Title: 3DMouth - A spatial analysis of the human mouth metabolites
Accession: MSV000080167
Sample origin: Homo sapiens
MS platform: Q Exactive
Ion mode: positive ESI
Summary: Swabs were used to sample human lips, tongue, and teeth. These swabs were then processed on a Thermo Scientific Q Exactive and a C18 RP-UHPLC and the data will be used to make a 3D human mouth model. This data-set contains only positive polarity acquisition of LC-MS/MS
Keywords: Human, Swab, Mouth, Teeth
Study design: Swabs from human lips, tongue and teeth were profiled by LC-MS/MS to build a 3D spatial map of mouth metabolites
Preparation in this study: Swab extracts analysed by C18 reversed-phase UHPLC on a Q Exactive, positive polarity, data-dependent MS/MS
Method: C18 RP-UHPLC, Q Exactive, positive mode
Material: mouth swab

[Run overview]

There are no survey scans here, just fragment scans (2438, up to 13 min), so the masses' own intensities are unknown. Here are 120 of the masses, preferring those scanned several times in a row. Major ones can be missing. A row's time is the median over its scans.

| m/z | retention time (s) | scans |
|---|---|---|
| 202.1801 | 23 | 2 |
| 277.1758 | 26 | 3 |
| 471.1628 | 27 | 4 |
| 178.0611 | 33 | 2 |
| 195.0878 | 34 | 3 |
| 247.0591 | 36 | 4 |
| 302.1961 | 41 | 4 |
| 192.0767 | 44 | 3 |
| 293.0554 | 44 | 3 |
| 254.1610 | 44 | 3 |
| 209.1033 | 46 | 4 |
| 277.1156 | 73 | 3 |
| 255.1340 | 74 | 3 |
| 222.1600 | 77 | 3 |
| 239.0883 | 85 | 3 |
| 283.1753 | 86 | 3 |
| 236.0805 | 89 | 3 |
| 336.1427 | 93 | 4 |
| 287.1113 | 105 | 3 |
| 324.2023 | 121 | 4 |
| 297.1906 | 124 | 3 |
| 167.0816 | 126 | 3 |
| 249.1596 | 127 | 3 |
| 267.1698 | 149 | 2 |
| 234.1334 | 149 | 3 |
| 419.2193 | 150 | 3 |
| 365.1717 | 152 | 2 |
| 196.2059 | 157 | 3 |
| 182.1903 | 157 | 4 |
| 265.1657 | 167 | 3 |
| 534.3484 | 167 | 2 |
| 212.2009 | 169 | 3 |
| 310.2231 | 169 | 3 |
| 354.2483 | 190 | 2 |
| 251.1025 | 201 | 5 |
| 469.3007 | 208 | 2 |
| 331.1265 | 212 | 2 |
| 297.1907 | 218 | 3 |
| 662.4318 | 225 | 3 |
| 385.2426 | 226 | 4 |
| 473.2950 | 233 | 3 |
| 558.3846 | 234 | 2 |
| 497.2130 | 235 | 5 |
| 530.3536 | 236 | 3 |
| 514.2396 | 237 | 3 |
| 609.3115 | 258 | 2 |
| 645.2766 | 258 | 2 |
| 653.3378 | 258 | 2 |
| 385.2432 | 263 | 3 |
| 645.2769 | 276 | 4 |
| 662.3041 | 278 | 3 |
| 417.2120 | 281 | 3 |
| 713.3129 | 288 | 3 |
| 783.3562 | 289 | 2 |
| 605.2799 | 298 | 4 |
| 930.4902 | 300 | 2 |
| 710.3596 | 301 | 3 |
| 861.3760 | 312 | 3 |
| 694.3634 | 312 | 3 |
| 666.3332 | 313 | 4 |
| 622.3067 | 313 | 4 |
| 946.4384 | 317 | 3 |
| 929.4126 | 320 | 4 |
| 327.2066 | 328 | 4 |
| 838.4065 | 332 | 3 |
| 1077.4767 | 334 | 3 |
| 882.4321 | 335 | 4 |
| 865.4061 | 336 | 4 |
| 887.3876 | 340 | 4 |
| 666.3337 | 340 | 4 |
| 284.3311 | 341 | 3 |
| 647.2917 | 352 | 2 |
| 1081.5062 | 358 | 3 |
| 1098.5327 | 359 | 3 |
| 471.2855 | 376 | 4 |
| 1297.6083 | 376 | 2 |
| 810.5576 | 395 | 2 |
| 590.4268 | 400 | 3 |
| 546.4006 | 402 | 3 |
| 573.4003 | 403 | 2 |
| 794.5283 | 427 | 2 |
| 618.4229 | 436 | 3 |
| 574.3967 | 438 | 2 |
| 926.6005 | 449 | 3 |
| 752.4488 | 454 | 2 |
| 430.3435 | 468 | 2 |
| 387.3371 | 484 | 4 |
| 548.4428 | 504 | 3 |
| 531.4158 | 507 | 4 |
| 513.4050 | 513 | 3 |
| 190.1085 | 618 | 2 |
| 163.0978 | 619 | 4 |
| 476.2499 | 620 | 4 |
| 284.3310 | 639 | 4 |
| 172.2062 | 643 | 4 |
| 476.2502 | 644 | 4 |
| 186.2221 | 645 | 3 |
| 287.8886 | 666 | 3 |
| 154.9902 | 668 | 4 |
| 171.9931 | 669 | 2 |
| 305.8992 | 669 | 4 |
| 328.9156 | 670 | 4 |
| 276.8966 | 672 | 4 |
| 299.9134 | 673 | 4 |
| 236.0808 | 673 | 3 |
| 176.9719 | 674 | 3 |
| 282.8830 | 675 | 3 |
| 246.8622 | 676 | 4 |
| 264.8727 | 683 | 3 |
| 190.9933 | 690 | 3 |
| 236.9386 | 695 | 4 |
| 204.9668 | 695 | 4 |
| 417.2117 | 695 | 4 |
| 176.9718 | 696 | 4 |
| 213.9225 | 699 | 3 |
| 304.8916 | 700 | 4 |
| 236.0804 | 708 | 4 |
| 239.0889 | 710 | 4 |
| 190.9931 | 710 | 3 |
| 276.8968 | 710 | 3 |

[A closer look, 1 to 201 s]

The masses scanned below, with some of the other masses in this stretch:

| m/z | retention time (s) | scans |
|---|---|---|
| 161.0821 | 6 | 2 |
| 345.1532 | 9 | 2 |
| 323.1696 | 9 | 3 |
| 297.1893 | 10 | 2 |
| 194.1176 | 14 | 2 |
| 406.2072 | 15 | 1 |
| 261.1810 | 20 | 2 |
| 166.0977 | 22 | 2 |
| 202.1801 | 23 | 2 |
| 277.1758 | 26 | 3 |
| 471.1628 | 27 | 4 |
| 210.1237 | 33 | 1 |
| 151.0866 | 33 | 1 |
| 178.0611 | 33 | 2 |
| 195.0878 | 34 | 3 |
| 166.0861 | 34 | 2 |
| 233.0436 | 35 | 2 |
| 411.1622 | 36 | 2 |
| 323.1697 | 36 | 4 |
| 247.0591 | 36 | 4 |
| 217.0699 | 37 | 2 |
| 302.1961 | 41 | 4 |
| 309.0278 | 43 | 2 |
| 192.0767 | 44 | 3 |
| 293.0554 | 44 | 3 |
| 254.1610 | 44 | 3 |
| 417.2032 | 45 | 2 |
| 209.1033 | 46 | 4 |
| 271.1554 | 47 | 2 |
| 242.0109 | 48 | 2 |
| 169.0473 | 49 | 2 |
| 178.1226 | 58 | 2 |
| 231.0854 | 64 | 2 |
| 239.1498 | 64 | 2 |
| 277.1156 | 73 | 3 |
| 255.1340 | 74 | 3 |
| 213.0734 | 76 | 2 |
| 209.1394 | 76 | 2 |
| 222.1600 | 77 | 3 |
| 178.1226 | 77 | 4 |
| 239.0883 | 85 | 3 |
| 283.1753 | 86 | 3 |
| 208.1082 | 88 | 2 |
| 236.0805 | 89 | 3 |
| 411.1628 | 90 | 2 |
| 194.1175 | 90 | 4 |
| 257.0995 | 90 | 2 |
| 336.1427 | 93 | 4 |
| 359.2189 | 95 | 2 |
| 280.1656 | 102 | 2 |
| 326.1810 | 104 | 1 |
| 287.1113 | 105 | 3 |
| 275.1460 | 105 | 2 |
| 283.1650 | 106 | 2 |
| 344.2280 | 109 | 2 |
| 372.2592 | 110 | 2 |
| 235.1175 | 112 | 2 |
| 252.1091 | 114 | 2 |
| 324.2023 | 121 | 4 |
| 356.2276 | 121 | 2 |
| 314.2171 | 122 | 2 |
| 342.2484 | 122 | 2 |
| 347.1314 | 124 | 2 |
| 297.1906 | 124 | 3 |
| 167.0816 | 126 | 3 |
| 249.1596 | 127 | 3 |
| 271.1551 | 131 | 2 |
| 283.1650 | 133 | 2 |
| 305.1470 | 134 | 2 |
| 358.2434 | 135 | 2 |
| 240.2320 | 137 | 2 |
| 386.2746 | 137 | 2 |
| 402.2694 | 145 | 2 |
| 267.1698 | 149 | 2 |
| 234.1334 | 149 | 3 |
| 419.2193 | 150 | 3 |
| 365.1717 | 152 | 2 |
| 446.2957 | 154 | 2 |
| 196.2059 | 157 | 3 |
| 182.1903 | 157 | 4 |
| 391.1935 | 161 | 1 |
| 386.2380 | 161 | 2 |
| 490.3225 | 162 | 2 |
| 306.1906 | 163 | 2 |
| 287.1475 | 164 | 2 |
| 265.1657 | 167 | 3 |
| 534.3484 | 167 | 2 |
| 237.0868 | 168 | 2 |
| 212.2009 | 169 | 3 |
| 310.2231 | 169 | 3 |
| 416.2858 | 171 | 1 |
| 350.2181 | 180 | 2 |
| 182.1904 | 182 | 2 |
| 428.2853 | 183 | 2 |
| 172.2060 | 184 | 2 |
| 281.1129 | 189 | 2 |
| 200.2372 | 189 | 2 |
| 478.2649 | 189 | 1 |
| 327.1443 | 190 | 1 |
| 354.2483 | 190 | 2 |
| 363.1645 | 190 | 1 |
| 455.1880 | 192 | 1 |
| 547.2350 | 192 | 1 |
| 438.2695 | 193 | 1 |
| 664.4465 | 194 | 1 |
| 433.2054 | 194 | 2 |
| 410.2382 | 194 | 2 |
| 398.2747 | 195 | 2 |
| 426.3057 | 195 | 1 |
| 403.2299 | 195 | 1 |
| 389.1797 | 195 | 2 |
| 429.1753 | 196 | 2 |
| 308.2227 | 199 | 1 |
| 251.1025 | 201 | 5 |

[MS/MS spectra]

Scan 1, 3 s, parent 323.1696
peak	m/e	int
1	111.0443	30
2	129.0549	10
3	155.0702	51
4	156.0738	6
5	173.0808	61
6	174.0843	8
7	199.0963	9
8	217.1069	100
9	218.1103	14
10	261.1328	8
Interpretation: Ion formula C14H27O8+; adduct and structure open. (p = 0.98). Likely class: Fatty Acyls.
Assigned peaks:
- 261.1328 = C12H21O6+ (loss of C2H6O2)
- 129.0549 = C6H9O3+
- 111.0443 = C6H7O2+

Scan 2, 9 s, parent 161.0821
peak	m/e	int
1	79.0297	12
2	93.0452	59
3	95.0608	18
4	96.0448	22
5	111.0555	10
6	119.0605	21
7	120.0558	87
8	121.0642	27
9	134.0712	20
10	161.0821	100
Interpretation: Ion formula C8H9N4+; adduct and structure open. (p = 1.00).
Assigned peaks:
- 161.0821 = precursor
- 134.0712 = C7H8N3+ (loss of HCN)
- 120.0558 = C6H6N3+ (loss of C2H3N)
- 119.0605 = C7H7N2+ (loss of CH2N2)
- 95.0608 = C5H7N2+ (loss of C3H2N2)
- 93.0452 = C5H5N2+ (loss of C3H4N2)
- 79.0297 = C4H3N2+ (loss of C4H6N2)

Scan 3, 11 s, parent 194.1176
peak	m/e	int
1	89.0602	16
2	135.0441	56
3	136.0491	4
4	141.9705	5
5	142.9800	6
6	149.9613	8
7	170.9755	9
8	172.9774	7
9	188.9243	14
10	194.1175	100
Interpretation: Ion formula C11H16NO2+; adduct and structure open. (p = 0.90).
Assigned peaks:
- 194.1175 = precursor
- 135.0441 = C8H7O2+ (loss of C3H9N)

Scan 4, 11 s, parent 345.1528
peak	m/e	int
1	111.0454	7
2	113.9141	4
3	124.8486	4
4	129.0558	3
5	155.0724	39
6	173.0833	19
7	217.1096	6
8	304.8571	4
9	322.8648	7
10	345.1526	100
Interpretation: Ion formula C16H25O8+; adduct and structure open. (p = 0.99).
Assigned peaks:
- 345.1526 = precursor
- 129.0558 = C6H9O3+
- 111.0454 = C6H7O2+

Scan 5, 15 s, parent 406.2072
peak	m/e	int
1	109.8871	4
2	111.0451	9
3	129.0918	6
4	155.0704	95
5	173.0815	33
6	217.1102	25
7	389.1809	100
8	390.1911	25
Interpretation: Ion formula C18H32NO9+; adduct and structure open. (p = 0.99). Likely class: Carboxylic acids and derivatives.
Assigned peaks:
- 389.1809 = C18H29O9+ (loss of NH3)
- 129.0918 = C7H13O2+
- 111.0451 = C6H7O2+

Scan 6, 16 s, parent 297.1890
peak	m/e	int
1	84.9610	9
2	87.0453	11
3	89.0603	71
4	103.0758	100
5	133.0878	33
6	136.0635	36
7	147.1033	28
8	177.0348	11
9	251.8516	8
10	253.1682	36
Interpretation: Ion C13H29O7+, likely [M+H]+ of C13H28O7; structure open. (p = 0.91). Likely class: Organooxygen compounds.
Structure candidates for C13H28O7 [M+H]+, most likely first:
- hexaethylene glycol monomethyl ether, COCCOCCOCCOCCOCCOCCO 0.47
- none of these 0.53
Assigned peaks:
- 253.1682 = C11H25O6+ (loss of C2H4O)
- 147.1033 = C7H15O3+
- 103.0758 = C5H11O2+
- 89.0603 = C4H9O2+
- 87.0453 = C4H7O2+

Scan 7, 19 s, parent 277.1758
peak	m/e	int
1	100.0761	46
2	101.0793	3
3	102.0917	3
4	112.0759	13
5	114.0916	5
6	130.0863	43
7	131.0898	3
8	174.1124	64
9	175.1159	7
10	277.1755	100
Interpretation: Ion C12H25N2O5+, likely [M+H]+ of C12H24N2O5; structure open. (p = 0.92). Likely class: Oxazinanes.
Structure candidates for C12H24N2O5 [M+H]+, most likely first:
- [O-][N+]1(CCOCC[N+]2([O-])CCOCC2)CCOCC1 (in silico) 0.15
- 4-[2-(2-morpholin-4-yloxyethoxy)ethoxy]morpholine, C(CON1CCOCC1)OCCON1CCOCC1 0.04
- none of these 0.81
Assigned peaks:
- 277.1755 = precursor
- 174.1124 = C8H16NO3+
- 130.0863 = C6H12NO2+
- 114.0916 = C6H12NO+
- 112.0759 = C6H10NO+
- 102.0917 = C5H12NO+
- 100.0761 = C5H10NO+

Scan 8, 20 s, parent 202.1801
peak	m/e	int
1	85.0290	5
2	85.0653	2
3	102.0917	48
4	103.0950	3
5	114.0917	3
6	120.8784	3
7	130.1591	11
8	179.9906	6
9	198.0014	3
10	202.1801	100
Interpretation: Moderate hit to 4-Hydroxy-1-(2-hydroxyethyl)-2,2,6,6-tetramethylpiperidine, CC1(C)CC(O)CC(C)(C)N1CCO; C11H23NO2 as [M+H]+. The formula is firmer than the structure.
Assigned peaks:
- 202.1801 = precursor
- 102.0917 = C5H12NO+
- 85.0653 = C5H9O+

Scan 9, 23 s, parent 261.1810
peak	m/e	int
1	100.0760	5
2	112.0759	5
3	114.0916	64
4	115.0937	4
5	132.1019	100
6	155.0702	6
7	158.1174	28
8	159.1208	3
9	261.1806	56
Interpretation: Best ion formula, uncertain: C12H25N2O4+. (p = 0.85).
Assigned peaks:
- 261.1806 = precursor
- 158.1174 = C8H16NO2+
- 132.1019 = C6H14NO2+
- 114.0916 = C6H12NO+
- 112.0759 = C6H10NO+
- 100.0760 = C5H10NO+

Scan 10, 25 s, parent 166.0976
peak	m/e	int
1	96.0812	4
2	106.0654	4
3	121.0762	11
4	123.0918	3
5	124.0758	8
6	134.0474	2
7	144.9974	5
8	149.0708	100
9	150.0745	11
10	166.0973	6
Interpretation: Ion C8H12N3O+, likely [M+H]+ of C8H11N3O; structure open. (p = 0.82).
Structure candidates for C8H11N3O [M+H]+, most likely first:
- (3-amino-4-methylphenyl)urea, Cc1ccc(NC(N)=O)cc1N 0.25
- (5-amino-2-methylphenyl)urea, Cc1ccc(N)cc1NC(N)=O 0.11
- (3-amino-2-methylphenyl)urea, Cc1c(N)cccc1NC(N)=O 0.03
- none of these 0.61
Assigned peaks:
- 166.0973 = precursor
- 149.0708 = C8H9N2O+ (loss of NH3)
- 124.0758 = C7H10NO+ (loss of CH2N2)
- 121.0762 = C7H9N2+ (loss of CH3NO)
- 106.0654 = C7H8N+ (loss of CH4N2O)

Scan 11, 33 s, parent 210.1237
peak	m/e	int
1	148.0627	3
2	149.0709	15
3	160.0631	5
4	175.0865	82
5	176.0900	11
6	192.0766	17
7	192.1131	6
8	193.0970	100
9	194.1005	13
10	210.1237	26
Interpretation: Ion formula C10H16N3O2+; adduct and structure open. (p = 1.00). Likely class: Benzene and substituted derivatives.
Assigned peaks:
- 210.1237 = precursor
- 193.0970 = C10H13N2O2+ (loss of NH3)
- 192.1131 = C10H14N3O+ (loss of H2O)
- 175.0865 = C10H11N2O+ (loss of H2O + NH3)
- 149.0709 = C8H9N2O+ (loss of C2H7NO)

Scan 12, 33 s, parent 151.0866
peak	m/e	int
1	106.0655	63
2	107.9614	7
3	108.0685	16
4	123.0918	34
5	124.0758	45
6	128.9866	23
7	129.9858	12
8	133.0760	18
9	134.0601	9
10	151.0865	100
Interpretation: Ion C8H11N2O+, likely [M+H]+ of C8H10N2O; structure open. (p = 0.94).
Assigned peaks:
- 151.0865 = precursor
- 134.0601 = C8H8NO+ (loss of NH3)
- 124.0758 = C7H10NO+ (loss of HCN)
- 123.0918 = C7H11N2+ (loss of CO)
- 106.0655 = C7H8N+ (loss of CH3NO)

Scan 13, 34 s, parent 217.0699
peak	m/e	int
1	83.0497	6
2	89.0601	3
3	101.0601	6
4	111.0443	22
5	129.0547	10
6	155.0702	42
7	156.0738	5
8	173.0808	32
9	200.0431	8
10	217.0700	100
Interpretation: Ion formula C8H10N4NaO2+; adduct and structure open. Another ion of the same compound would help confirm this. (p = 0.98).
Assigned peaks:
- 217.0700 = precursor
- 200.0431 = C8H7N3NaO2+ (loss of NH3)
- 111.0443 = C6H7O2+
- 101.0601 = C5H9O2+
- 83.0497 = C5H7O+

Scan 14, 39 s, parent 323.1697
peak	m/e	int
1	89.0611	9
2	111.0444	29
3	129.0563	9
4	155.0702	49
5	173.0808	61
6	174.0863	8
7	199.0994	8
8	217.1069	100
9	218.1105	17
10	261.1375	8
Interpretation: Ion formula C14H27O8+; adduct and structure open. (p = 0.98). Likely class: Fatty Acyls.
Assigned peaks:
- 129.0563 = C6H9O3+
- 111.0444 = C6H7O2+
- 89.0611 = C4H9O2+

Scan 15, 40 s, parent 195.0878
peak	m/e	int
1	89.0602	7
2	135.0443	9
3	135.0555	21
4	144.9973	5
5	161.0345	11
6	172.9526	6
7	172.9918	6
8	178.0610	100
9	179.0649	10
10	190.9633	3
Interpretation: Ion formula C8H11N4O2+; adduct and structure open. (p = 1.00).
Structure candidates for C8H10N4O2 [M+H]+, most likely first:
- [3-(carbamoylamino)phenyl]urea, NC(=O)Nc1cccc(NC(N)=O)c1 0.38
- 3-(2-carbamoylhydrazinyl)benzamide, NC(=O)NNc1cccc(C(N)=O)c1 0.04
- none of these 0.58
Assigned peaks:
- 178.0610 = C8H8N3O2+ (loss of NH3)
- 135.0555 = C7H7N2O+ (loss of CH4N2O)

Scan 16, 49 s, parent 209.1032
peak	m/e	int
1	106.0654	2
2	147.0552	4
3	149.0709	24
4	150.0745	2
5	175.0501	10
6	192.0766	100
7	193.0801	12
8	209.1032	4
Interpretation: Ion formula C9H13N4O2+; adduct and structure open. (p = 1.00).
Assigned peaks:
- 209.1032 = precursor
- 192.0766 = C9H10N3O2+ (loss of NH3)
- 149.0709 = C8H9N2O+ (loss of CH4N2O)

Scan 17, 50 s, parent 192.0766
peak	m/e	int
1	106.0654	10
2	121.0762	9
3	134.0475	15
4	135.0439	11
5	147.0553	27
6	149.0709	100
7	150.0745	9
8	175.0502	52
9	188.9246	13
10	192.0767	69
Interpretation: Ion formula C9H10N3O2+; adduct and structure open. (p = 1.00).
Assigned peaks:
- 192.0767 = precursor
- 175.0502 = C9H7N2O2+ (loss of NH3)
- 149.0709 = C8H9N2O+ (loss of HNCO)
- 147.0553 = C8H7N2O+ (loss of CH3NO)
- 135.0439 = C8H7O2+ (loss of CH3N3)
- 121.0762 = C7H9N2+ (loss of C2HNO2)
- 106.0654 = C7H8N+ (loss of C2H2N2O2)

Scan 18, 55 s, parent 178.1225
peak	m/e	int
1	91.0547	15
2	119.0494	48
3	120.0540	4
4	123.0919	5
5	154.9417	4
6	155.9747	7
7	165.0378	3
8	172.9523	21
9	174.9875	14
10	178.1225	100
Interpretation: Ion formula C11H16NO+; adduct and structure open. (p = 1.00).
Assigned peaks:
- 178.1225 = precursor
- 119.0494 = C8H7O+ (loss of C3H9N)
- 91.0547 = C7H7+ (loss of C4H9NO)

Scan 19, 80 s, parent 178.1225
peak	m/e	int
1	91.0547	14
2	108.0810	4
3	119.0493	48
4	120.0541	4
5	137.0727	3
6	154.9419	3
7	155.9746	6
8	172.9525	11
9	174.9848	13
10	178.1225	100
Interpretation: Ion formula C11H16NO+; adduct and structure open. (p = 1.00).
Assigned peaks:
- 178.1225 = precursor
- 119.0493 = C8H7O+ (loss of C3H9N)
- 108.0810 = C7H10N+ (loss of C4H6O)
- 91.0547 = C7H7+ (loss of C4H9NO)

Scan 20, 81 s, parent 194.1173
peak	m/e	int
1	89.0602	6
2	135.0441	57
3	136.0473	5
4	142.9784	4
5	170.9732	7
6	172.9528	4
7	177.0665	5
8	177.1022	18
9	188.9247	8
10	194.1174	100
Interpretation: Ion formula C11H16NO2+; adduct and structure open. (p = 0.98).
Assigned peaks:
- 194.1174 = precursor
- 135.0441 = C8H7O2+ (loss of C3H9N)

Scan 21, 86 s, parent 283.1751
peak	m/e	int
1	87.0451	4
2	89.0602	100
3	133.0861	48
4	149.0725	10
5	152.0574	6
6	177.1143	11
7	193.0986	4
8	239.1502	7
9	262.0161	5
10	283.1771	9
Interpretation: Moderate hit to Hexaethylene glycol, OCCOCCOCCOCCOCCOCCO; C12H26O7 as [M+H]+. The formula is firmer than the structure. Class: Organooxygen compounds.
Assigned peaks:
- 283.1771 = precursor
- 239.1502 = C10H23O6+ (loss of C2H4O)
- 177.1143 = C8H17O4+
- 89.0602 = C4H9O2+
- 87.0451 = C4H7O2+

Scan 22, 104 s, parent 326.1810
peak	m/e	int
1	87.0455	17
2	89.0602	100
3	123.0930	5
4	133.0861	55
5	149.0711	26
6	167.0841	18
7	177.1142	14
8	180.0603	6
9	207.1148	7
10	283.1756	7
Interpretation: Ion formula C13H28NO8+; adduct and structure open. (p = 0.95).
Assigned peaks:
- 283.1756 = C12H27O7+ (loss of HNCO)
- 177.1142 = C8H17O4+
- 89.0602 = C4H9O2+
- 87.0455 = C4H7O2+

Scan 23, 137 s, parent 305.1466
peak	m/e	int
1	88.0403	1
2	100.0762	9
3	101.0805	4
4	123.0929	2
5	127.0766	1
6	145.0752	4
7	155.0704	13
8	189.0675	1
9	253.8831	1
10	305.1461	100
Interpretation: Ion C14H22N2NaO4+, likely [M+Na]+ of C14H22N2O4; structure open. (p = 0.91). Likely class: Benzene and substituted derivatives. Another ion of the same compound would help confirm this.
Assigned peaks:
- 305.1461 = precursor
- 145.0752 = C7H10N2Na+
- 127.0766 = C7H11O2+
- 123.0929 = C7H11N2+
- 100.0762 = C5H10NO+
- 88.0403 = C3H6NO2+

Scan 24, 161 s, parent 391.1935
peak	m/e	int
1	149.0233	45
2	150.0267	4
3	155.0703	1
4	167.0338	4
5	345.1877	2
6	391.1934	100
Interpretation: Ion C16H32NaO9+, likely [M+Na]+ of C16H32O9; structure open. (p = 0.91). Likely class: Carboxylic acids and derivatives. Another ion of the same compound would help confirm this.
Assigned peaks:
- 391.1934 = precursor
- 345.1877 = C15H30NaO7+ (loss of CH2O2)
- 149.0233 = C8H5O3+

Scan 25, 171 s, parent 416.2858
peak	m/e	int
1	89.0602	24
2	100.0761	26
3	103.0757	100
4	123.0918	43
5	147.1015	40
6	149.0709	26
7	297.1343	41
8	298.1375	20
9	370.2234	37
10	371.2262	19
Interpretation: Ion formula C18H42NO9+; adduct and structure open. (p = 0.98).
Assigned peaks:
- 371.2262 = C16H35O9+ (loss of C2H7N)
- 147.1015 = C7H15O3+
- 103.0757 = C5H11O2+
- 89.0602 = C4H9O2+

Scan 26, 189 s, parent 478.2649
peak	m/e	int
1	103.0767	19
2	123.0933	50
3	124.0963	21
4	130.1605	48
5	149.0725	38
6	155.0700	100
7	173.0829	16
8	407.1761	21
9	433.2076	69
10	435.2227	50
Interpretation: Best ion formula, uncertain: C22H40NO10+. Another ion of the same compound would help confirm this. (p = 0.64).
Assigned peaks:
- 435.2227 = C20H35O10+ (loss of C2H5N)
- 433.2076 = C20H33O10+ (loss of C2H7N)
- 130.1605 = C8H20N+
- 103.0767 = C5H11O2+

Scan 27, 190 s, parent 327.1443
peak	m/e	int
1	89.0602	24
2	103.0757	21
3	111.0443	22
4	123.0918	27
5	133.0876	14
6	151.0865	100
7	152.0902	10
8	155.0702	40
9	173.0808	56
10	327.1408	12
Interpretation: Best ion formula, uncertain: C14H24NaO7+. Another ion of the same compound would help confirm this. (p = 0.65).
Assigned peaks:
- 327.1408 = precursor
- 111.0443 = C6H7O2+
- 103.0757 = C5H11O2+
- 89.0602 = C4H9O2+

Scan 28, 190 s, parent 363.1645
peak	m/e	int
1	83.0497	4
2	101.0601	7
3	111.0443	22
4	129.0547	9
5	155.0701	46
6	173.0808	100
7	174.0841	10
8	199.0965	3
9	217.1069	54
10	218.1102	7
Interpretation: Tentatively O=C(O)CCCCC(=O)OCCOCCOC(=O)CCCCC(=O)O (C16H26O9, [M+H]+). (p = 0.57). Likely class: Carboxylic acids and derivatives.
Structure candidates for C16H26O9 [M+H]+, most likely first:
- O=C(O)CCCCC(=O)OCCOCCOC(=O)CCCCC(=O)O 0.57
- none of these 0.43
Assigned peaks:
- 129.0547 = C6H9O3+
- 111.0443 = C6H7O2+
- 101.0601 = C5H9O2+
- 83.0497 = C5H7O+

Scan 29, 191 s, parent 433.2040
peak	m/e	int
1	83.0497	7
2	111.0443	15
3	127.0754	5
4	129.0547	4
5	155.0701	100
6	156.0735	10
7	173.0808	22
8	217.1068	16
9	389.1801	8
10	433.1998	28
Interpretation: Tentatively 1,4,7,14,17,20-hexaoxacyclohexacosane-8,13,21,26-tetrone, O=C1CCCCC(=O)OCCOCCOC(=O)CCCCC(=O)OCCOCCO1 (C20H32O10, [M+H]+). (p = 0.67). Likely class: Carboxylic acids and derivatives.
Structure candidates for C20H32O10 [M+H]+, most likely first:
- 1,4,7,14,17,20-hexaoxacyclohexacosane-8,13,21,26-tetrone, O=C1CCCCC(=O)OCCOCCOC(=O)CCCCC(=O)OCCOCCO1 0.67
- none of these 0.33
Assigned peaks:
- 389.1801 = C18H29O9+ (loss of C2H4O)
- 129.0547 = C6H9O3+
- 127.0754 = C7H11O2+
- 111.0443 = C6H7O2+
- 83.0497 = C5H7O+

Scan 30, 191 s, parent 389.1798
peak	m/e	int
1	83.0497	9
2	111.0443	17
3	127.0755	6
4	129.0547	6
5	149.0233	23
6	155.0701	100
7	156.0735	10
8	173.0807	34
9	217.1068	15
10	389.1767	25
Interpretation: Tentatively 1,4,7,14,17-pentaoxacyclotricosane-8,13,18,23-tetrone, O=C1CCCCC(=O)OCCOC(=O)CCCCC(=O)OCCOCCO1 (C18H28O9, [M+H]+). (p = 0.65).
Structure candidates for C18H28O9 [M+H]+, most likely first:
- 1,4,7,14,17-pentaoxacyclotricosane-8,13,18,23-tetrone, O=C1CCCCC(=O)OCCOC(=O)CCCCC(=O)OCCOCCO1 0.65
- none of these 0.35
Assigned peaks:
- 149.0233 = C8H5O3+
- 129.0547 = C6H9O3+
- 127.0755 = C7H11O2+
- 111.0443 = C6H7O2+
- 83.0497 = C5H7O+

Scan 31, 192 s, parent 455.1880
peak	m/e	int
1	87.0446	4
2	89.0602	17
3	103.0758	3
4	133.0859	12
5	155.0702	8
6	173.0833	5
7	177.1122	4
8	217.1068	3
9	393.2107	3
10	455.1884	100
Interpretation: Best ion formula, uncertain: C20H32NaO10+. (p = 0.53).
Structure candidates for C20H32O10 [M+Na]+, most likely first:
- 1,4,7,14,17,20-hexaoxacyclohexacosane-8,13,21,26-tetrone, O=C1CCCCC(=O)OCCOCCOC(=O)CCCCC(=O)OCCOCCO1 0.14
- none of these 0.86
Assigned peaks:
- 455.1884 = precursor
- 177.1122 = C8H17O4+
- 103.0758 = C5H11O2+
- 89.0602 = C4H9O2+
- 87.0446 = C4H7O2+

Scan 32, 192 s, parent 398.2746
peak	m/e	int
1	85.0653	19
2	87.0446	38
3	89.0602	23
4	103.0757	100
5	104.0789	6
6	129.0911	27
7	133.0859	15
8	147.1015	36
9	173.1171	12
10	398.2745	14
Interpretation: Tentatively C=CCOCCOCCOCCOCCOCCOCCOCCOC (C18H36O8, [M+NH4]+). (p = 0.69). Likely class: Organooxygen compounds.
Structure candidates for C18H36O8 [M+NH4]+, most likely first:
- C=CCOCCOCCOCCOCCOCCOCCOCCOC 0.69
- none of these 0.31
Assigned peaks:
- 398.2745 = precursor
- 173.1171 = C9H17O3+
- 147.1015 = C7H15O3+
- 129.0911 = C7H13O2+
- 103.0757 = C5H11O2+
- 89.0602 = C4H9O2+
- 87.0446 = C4H7O2+
- 85.0653 = C5H9O+

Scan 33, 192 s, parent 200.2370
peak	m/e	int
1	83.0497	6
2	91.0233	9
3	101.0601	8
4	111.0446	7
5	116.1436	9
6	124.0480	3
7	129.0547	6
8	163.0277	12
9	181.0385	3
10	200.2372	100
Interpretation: Best ion formula, uncertain: C13H30N+. Possibly formed in the source.

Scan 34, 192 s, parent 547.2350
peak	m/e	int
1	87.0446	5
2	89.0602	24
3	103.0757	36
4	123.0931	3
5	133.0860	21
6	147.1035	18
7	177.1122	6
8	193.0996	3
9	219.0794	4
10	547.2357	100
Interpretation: Ion C23H40NaO13+, likely [M+Na]+ of C23H40O13; structure open. Another ion of the same compound would help confirm this. (p = 0.75).
Assigned peaks:
- 547.2357 = precursor
- 177.1122 = C8H17O4+
- 147.1035 = C7H15O3+
- 103.0757 = C5H11O2+
- 89.0602 = C4H9O2+
- 87.0446 = C4H7O2+

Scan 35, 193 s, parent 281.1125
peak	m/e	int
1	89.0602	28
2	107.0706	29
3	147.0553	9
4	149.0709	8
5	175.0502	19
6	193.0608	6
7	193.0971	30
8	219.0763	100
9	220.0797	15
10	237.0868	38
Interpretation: Best ion formula, uncertain: C13H17N2O5+. A better scan would help confirm this. (p = 0.70).
Structure candidates for C13H18N2O6 [M+H-H2O]+, most likely first:
- Cc1ccc(NC(=O)OCCO)cc1NC(=O)OCCO 0.21
- none of these 0.79
Assigned peaks:
- 237.0868 = C11H13N2O4+ (loss of C2H4O)
- 219.0763 = C11H11N2O3+ (loss of C2H6O2)
- 193.0971 = C10H13N2O2+ (loss of C3H4O3)
- 193.0608 = C9H9N2O3+ (loss of C4H8O2)
- 175.0502 = C9H7N2O2+
- 149.0709 = C8H9N2O+
- 147.0553 = C8H7N2O+
- 107.0706 = C4H11O3+
- 89.0602 = C4H9O2+

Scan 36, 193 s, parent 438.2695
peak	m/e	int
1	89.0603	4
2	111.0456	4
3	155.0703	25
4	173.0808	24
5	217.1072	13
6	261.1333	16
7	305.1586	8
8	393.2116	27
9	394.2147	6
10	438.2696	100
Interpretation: Precursor loses C2H7N to 393.2116. Fragments with one fitting formula: 89.0603 C4H9O2+. Commonly read as 89.0603 (polyethylene glycol unit), though other structures fit.

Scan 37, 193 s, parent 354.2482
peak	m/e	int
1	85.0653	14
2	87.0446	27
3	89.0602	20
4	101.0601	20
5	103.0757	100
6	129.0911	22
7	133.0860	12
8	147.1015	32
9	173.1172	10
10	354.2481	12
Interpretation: Ion C16H36NO7+, likely [M+NH4]+ of C16H32O7; structure open. A better scan would help confirm this. (p = 0.75).
Assigned peaks:
- 354.2481 = precursor
- 173.1172 = C9H17O3+
- 147.1015 = C7H15O3+
- 129.0911 = C7H13O2+
- 103.0757 = C5H11O2+
- 101.0601 = C5H9O2+
- 89.0602 = C4H9O2+
- 87.0446 = C4H7O2+
- 85.0653 = C5H9O+

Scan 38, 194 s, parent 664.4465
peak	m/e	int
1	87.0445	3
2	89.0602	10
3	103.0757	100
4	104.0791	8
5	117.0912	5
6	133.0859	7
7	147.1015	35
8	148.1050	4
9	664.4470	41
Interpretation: Ion C30H66NO14+, likely [M+NH4]+ of C30H62O14; structure open. A better scan would help confirm this. (p = 0.78).
Assigned peaks:
- 664.4470 = precursor
- 147.1015 = C7H15O3+
- 117.0912 = C6H13O2+
- 103.0757 = C5H11O2+
- 89.0602 = C4H9O2+

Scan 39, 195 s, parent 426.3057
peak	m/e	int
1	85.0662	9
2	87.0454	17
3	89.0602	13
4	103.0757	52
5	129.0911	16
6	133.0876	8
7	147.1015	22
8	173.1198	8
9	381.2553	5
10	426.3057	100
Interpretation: Candidate ion formulas, none certain: C20H44NO8+ 0.32. Fragments with one fitting formula: 89.0602 C4H9O2+, 87.0454 C4H7O2+. Commonly read as 89.0602 (polyethylene glycol unit), though other structures fit.

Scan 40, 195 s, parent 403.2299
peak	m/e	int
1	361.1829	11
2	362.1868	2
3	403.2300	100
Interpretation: Appears at about the same time as scan 32, and together they fit one molecule, C18H36O8, as [M+NH4]+ there and [M+Na]+ here. That would make the ion C18H36NaO8+.
Assigned peaks:
- 403.2300 = precursor
- 361.1829 = C15H30NaO8+ (loss of C3H6)

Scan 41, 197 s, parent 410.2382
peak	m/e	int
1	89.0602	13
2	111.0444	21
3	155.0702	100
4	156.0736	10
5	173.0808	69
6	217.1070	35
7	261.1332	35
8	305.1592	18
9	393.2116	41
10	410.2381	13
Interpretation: Ion C18H36NO9+, likely [M+NH4]+ of C18H32O9; structure open. (p = 0.89).
Structure candidates for C18H32O9 [M+NH4]+, most likely first:
- O=C1CCCCC(=O)OCCOCCOCCOCCOCCOCCO1 (in silico) 0.12
- none of these 0.88
Assigned peaks:
- 410.2381 = precursor
- 393.2116 = C18H33O9+ (loss of NH3)
- 305.1592 = C14H25O7+
- 261.1332 = C12H21O6+
- 111.0444 = C6H7O2+
- 89.0602 = C4H9O2+

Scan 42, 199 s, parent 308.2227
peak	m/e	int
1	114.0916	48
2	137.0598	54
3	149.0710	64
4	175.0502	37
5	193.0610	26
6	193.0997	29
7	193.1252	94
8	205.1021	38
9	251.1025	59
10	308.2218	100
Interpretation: Ion C18H30NO3+, likely [M+H]+ of C18H29NO3; structure open.

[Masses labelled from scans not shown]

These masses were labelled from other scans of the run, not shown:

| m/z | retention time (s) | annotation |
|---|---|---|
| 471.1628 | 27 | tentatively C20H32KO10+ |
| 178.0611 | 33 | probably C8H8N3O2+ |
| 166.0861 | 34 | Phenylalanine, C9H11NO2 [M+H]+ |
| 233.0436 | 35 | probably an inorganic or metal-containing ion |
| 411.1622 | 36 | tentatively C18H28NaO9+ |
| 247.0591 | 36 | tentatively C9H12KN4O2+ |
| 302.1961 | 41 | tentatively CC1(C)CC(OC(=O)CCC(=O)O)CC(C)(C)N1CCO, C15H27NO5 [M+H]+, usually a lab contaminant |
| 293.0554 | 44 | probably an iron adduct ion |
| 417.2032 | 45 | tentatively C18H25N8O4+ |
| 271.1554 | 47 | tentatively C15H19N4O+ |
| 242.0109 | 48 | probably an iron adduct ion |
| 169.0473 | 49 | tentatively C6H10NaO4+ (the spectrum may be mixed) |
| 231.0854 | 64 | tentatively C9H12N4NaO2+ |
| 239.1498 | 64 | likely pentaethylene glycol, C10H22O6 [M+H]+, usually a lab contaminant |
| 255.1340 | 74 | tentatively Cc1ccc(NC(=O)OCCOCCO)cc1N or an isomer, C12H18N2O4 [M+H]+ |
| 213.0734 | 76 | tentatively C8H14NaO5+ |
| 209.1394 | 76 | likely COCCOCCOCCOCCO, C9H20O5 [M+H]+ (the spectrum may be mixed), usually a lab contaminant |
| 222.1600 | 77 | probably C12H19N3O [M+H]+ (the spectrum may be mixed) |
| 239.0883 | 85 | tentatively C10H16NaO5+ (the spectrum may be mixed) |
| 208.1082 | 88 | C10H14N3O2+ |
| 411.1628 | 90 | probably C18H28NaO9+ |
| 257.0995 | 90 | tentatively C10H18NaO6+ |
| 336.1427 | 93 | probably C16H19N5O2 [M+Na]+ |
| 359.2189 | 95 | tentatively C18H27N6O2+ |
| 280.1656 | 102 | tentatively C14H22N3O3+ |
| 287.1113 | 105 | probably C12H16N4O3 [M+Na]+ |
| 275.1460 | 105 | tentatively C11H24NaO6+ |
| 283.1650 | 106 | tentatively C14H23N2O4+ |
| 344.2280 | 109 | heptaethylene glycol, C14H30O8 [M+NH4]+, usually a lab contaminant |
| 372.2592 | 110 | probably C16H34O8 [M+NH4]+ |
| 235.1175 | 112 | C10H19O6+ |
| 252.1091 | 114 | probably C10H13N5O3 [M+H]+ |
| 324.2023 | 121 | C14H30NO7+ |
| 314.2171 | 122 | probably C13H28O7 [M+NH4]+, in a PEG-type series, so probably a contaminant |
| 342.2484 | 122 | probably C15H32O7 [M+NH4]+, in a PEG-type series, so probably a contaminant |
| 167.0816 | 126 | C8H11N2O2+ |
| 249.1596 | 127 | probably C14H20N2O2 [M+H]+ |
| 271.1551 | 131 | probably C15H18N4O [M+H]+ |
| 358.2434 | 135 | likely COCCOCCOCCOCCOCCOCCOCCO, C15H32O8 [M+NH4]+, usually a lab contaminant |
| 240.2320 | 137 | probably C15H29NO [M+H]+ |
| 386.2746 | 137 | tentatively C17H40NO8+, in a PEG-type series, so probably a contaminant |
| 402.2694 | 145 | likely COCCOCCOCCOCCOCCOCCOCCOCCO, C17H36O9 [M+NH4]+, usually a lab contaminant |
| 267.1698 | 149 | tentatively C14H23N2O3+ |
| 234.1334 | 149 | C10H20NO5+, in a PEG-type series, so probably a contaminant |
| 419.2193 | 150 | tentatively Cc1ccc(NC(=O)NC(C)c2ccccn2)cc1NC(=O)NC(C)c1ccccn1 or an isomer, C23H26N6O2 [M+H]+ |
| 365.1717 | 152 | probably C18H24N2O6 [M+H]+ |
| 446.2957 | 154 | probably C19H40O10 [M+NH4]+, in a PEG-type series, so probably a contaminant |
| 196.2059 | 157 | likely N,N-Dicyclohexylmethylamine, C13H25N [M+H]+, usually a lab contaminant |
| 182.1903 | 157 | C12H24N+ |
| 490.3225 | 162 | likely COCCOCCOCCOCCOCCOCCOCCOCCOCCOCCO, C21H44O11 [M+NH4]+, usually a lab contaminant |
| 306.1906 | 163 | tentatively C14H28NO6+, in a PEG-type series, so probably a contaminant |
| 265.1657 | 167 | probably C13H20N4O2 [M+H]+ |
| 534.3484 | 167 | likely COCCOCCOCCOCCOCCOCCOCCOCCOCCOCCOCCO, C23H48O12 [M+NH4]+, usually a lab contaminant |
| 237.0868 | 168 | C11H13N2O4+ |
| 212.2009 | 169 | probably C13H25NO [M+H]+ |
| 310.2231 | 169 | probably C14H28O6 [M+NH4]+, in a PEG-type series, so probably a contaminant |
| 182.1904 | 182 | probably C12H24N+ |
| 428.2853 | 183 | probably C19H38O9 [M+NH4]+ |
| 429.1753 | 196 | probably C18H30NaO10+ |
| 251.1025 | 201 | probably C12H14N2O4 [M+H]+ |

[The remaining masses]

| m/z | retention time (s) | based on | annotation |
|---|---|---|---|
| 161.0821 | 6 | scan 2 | C8H9N4+ |
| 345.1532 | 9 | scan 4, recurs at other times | C16H25O8+ (perhaps background, or a peak's tail) |
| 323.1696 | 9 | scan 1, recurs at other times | C14H27O8+ (perhaps background, or a peak's tail) |
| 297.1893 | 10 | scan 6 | probably C13H28O7 [M+H]+ |
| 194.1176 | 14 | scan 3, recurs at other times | C11H16NO2+ (perhaps background, or a peak's tail) |
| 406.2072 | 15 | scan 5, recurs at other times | C18H32NO9+ (perhaps background, or a peak's tail) |
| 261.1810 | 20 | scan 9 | tentatively C12H25N2O4+ |
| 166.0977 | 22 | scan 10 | probably C8H11N3O [M+H]+ |
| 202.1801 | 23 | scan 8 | tentatively 4-Hydroxy-1-(2-hydroxyethyl)-2,2,6,6-tetramethylpiperidine or an isomer, C11H23NO2 [M+H]+, usually a lab contaminant |
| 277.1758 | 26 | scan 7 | probably C12H24N2O5 [M+H]+ |
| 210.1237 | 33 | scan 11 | C10H16N3O2+ |
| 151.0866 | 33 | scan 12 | probably C8H10N2O [M+H]+ |
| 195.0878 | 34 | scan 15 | C8H11N4O2+ |
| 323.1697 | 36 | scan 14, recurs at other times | C14H27O8+ (perhaps background, or a peak's tail) |
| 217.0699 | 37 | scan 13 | probably C8H10N4NaO2+ |
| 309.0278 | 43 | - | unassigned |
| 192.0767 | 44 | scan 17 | C9H10N3O2+ |
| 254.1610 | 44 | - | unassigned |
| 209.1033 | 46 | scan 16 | C9H13N4O2+ |
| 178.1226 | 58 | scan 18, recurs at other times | C11H16NO+ (perhaps background, or a peak's tail) |
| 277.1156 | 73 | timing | probably [M+Na]+ of the molecule that gives 255.1340 (tentatively Cc1ccc(NC(=O)OCCOCCO)cc1N or an isomer) |
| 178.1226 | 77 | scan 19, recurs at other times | C11H16NO+ (perhaps background, or a peak's tail) |
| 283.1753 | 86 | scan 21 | tentatively Hexaethylene glycol or an isomer, C12H26O7 [M+H]+, usually a lab contaminant |
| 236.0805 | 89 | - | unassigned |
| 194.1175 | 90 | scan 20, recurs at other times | C11H16NO2+ (perhaps background, or a peak's tail) |
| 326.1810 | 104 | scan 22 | C13H28NO8+ |
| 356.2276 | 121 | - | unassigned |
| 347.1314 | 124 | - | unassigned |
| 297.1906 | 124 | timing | probably [M+H]+ of the molecule that gives 314.2171 (C13H28O7), in a PEG-type series, so probably a contaminant |
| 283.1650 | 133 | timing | probably [M+H]+ of the molecule that gives 305.1470 (C14H22N2O4) |
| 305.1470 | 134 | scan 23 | probably C14H22N2O4 [M+Na]+ |
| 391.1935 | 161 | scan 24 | probably C16H32O9 [M+Na]+ |
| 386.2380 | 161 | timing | probably [M+NH4]+ of the molecule that gives 391.1935 (C16H32O9) |
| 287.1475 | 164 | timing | probably [M+Na]+ of the molecule that gives 265.1657 (C13H20N4O2) |
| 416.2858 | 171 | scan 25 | C18H42NO9+ |
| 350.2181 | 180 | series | probably a PEG-type polymer or detergent, in a series 44.026 Da apart in neutral mass |
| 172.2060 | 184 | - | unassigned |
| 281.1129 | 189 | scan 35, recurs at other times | tentatively C13H17N2O5+ (perhaps background, or a peak's tail) |
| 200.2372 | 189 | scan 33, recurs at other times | tentatively C13H30N+ (perhaps background, or a peak's tail) |
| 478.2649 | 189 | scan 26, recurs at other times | tentatively C22H40NO10+ (perhaps background, or a peak's tail) |
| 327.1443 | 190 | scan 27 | tentatively C14H24NaO7+ |
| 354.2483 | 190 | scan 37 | probably C16H32O7 [M+NH4]+, in a PEG-type series, so probably a contaminant |
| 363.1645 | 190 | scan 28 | tentatively O=C(O)CCCCC(=O)OCCOCCOC(=O)CCCCC(=O)O, C16H26O9 [M+H]+, usually a lab contaminant |
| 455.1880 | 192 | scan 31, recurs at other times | tentatively C20H32NaO10+ (perhaps background, or a peak's tail) |
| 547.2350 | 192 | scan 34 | probably C23H40O13 [M+Na]+ |
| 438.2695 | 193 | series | probably a PEG-type polymer or detergent, in a series 44.026 Da apart in neutral mass |
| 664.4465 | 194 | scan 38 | probably C30H62O14 [M+NH4]+, in a PEG-type series, so probably a contaminant |
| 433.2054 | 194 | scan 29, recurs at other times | tentatively 1,4,7,14,17,20-hexaoxacyclohexacosane-8,13,21,26-tetrone, C20H32O10 [M+H]+, usually a lab contaminant (perhaps background, or a peak's tail) |
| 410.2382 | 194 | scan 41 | probably C18H32O9 [M+NH4]+, in a PEG-type series, so probably a contaminant |
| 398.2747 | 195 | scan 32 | tentatively C=CCOCCOCCOCCOCCOCCOCCOCCOC, C18H36O8 [M+NH4]+, usually a lab contaminant |
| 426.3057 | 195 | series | probably a PEG-type polymer or detergent, in a series 44.026 Da apart in neutral mass |
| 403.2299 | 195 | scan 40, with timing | probably [M+Na]+ of the molecule that gives 398.2747 (tentatively C=CCOCCOCCOCCOCCOCCOCCOCCOC), usually a lab contaminant |
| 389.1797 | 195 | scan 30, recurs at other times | tentatively 1,4,7,14,17-pentaoxacyclotricosane-8,13,18,23-tetrone, C18H28O9 [M+H]+, usually a lab contaminant (perhaps background, or a peak's tail) |
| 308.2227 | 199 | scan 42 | probably C18H29NO3 [M+H]+ |

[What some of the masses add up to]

- At 74 s, 2 masses probably come from one molecule, tentatively Cc1ccc(NC(=O)OCCOCCO)cc1N or an isomer (C12H18N2O4): 255.1340 [M+H]+ and 277.1156 [M+Na]+.
- At 122 s, 2 masses probably come from one molecule, C13H28O7, in a PEG-type series, so probably a contaminant: 314.2171 [M+NH4]+ and 297.1906 [M+H]+.
- At 134 s, 2 masses probably come from one molecule, C14H22N2O4: 305.1470 [M+Na]+ and 283.1650 [M+H]+.
- At 161 s, 2 masses probably come from one molecule, C16H32O9: 391.1935 [M+Na]+ and 386.2380 [M+NH4]+.
- At 167 s, 2 masses probably come from one molecule, C13H20N4O2: 265.1657 [M+H]+ and 287.1475 [M+Na]+.
- At 195 s, 2 masses probably come from one molecule, tentatively C=CCOCCOCCOCCOCCOCCOCCOCCOC (C18H36O8), usually a lab contaminant: 398.2747 [M+NH4]+ and 403.2299 [M+Na]+.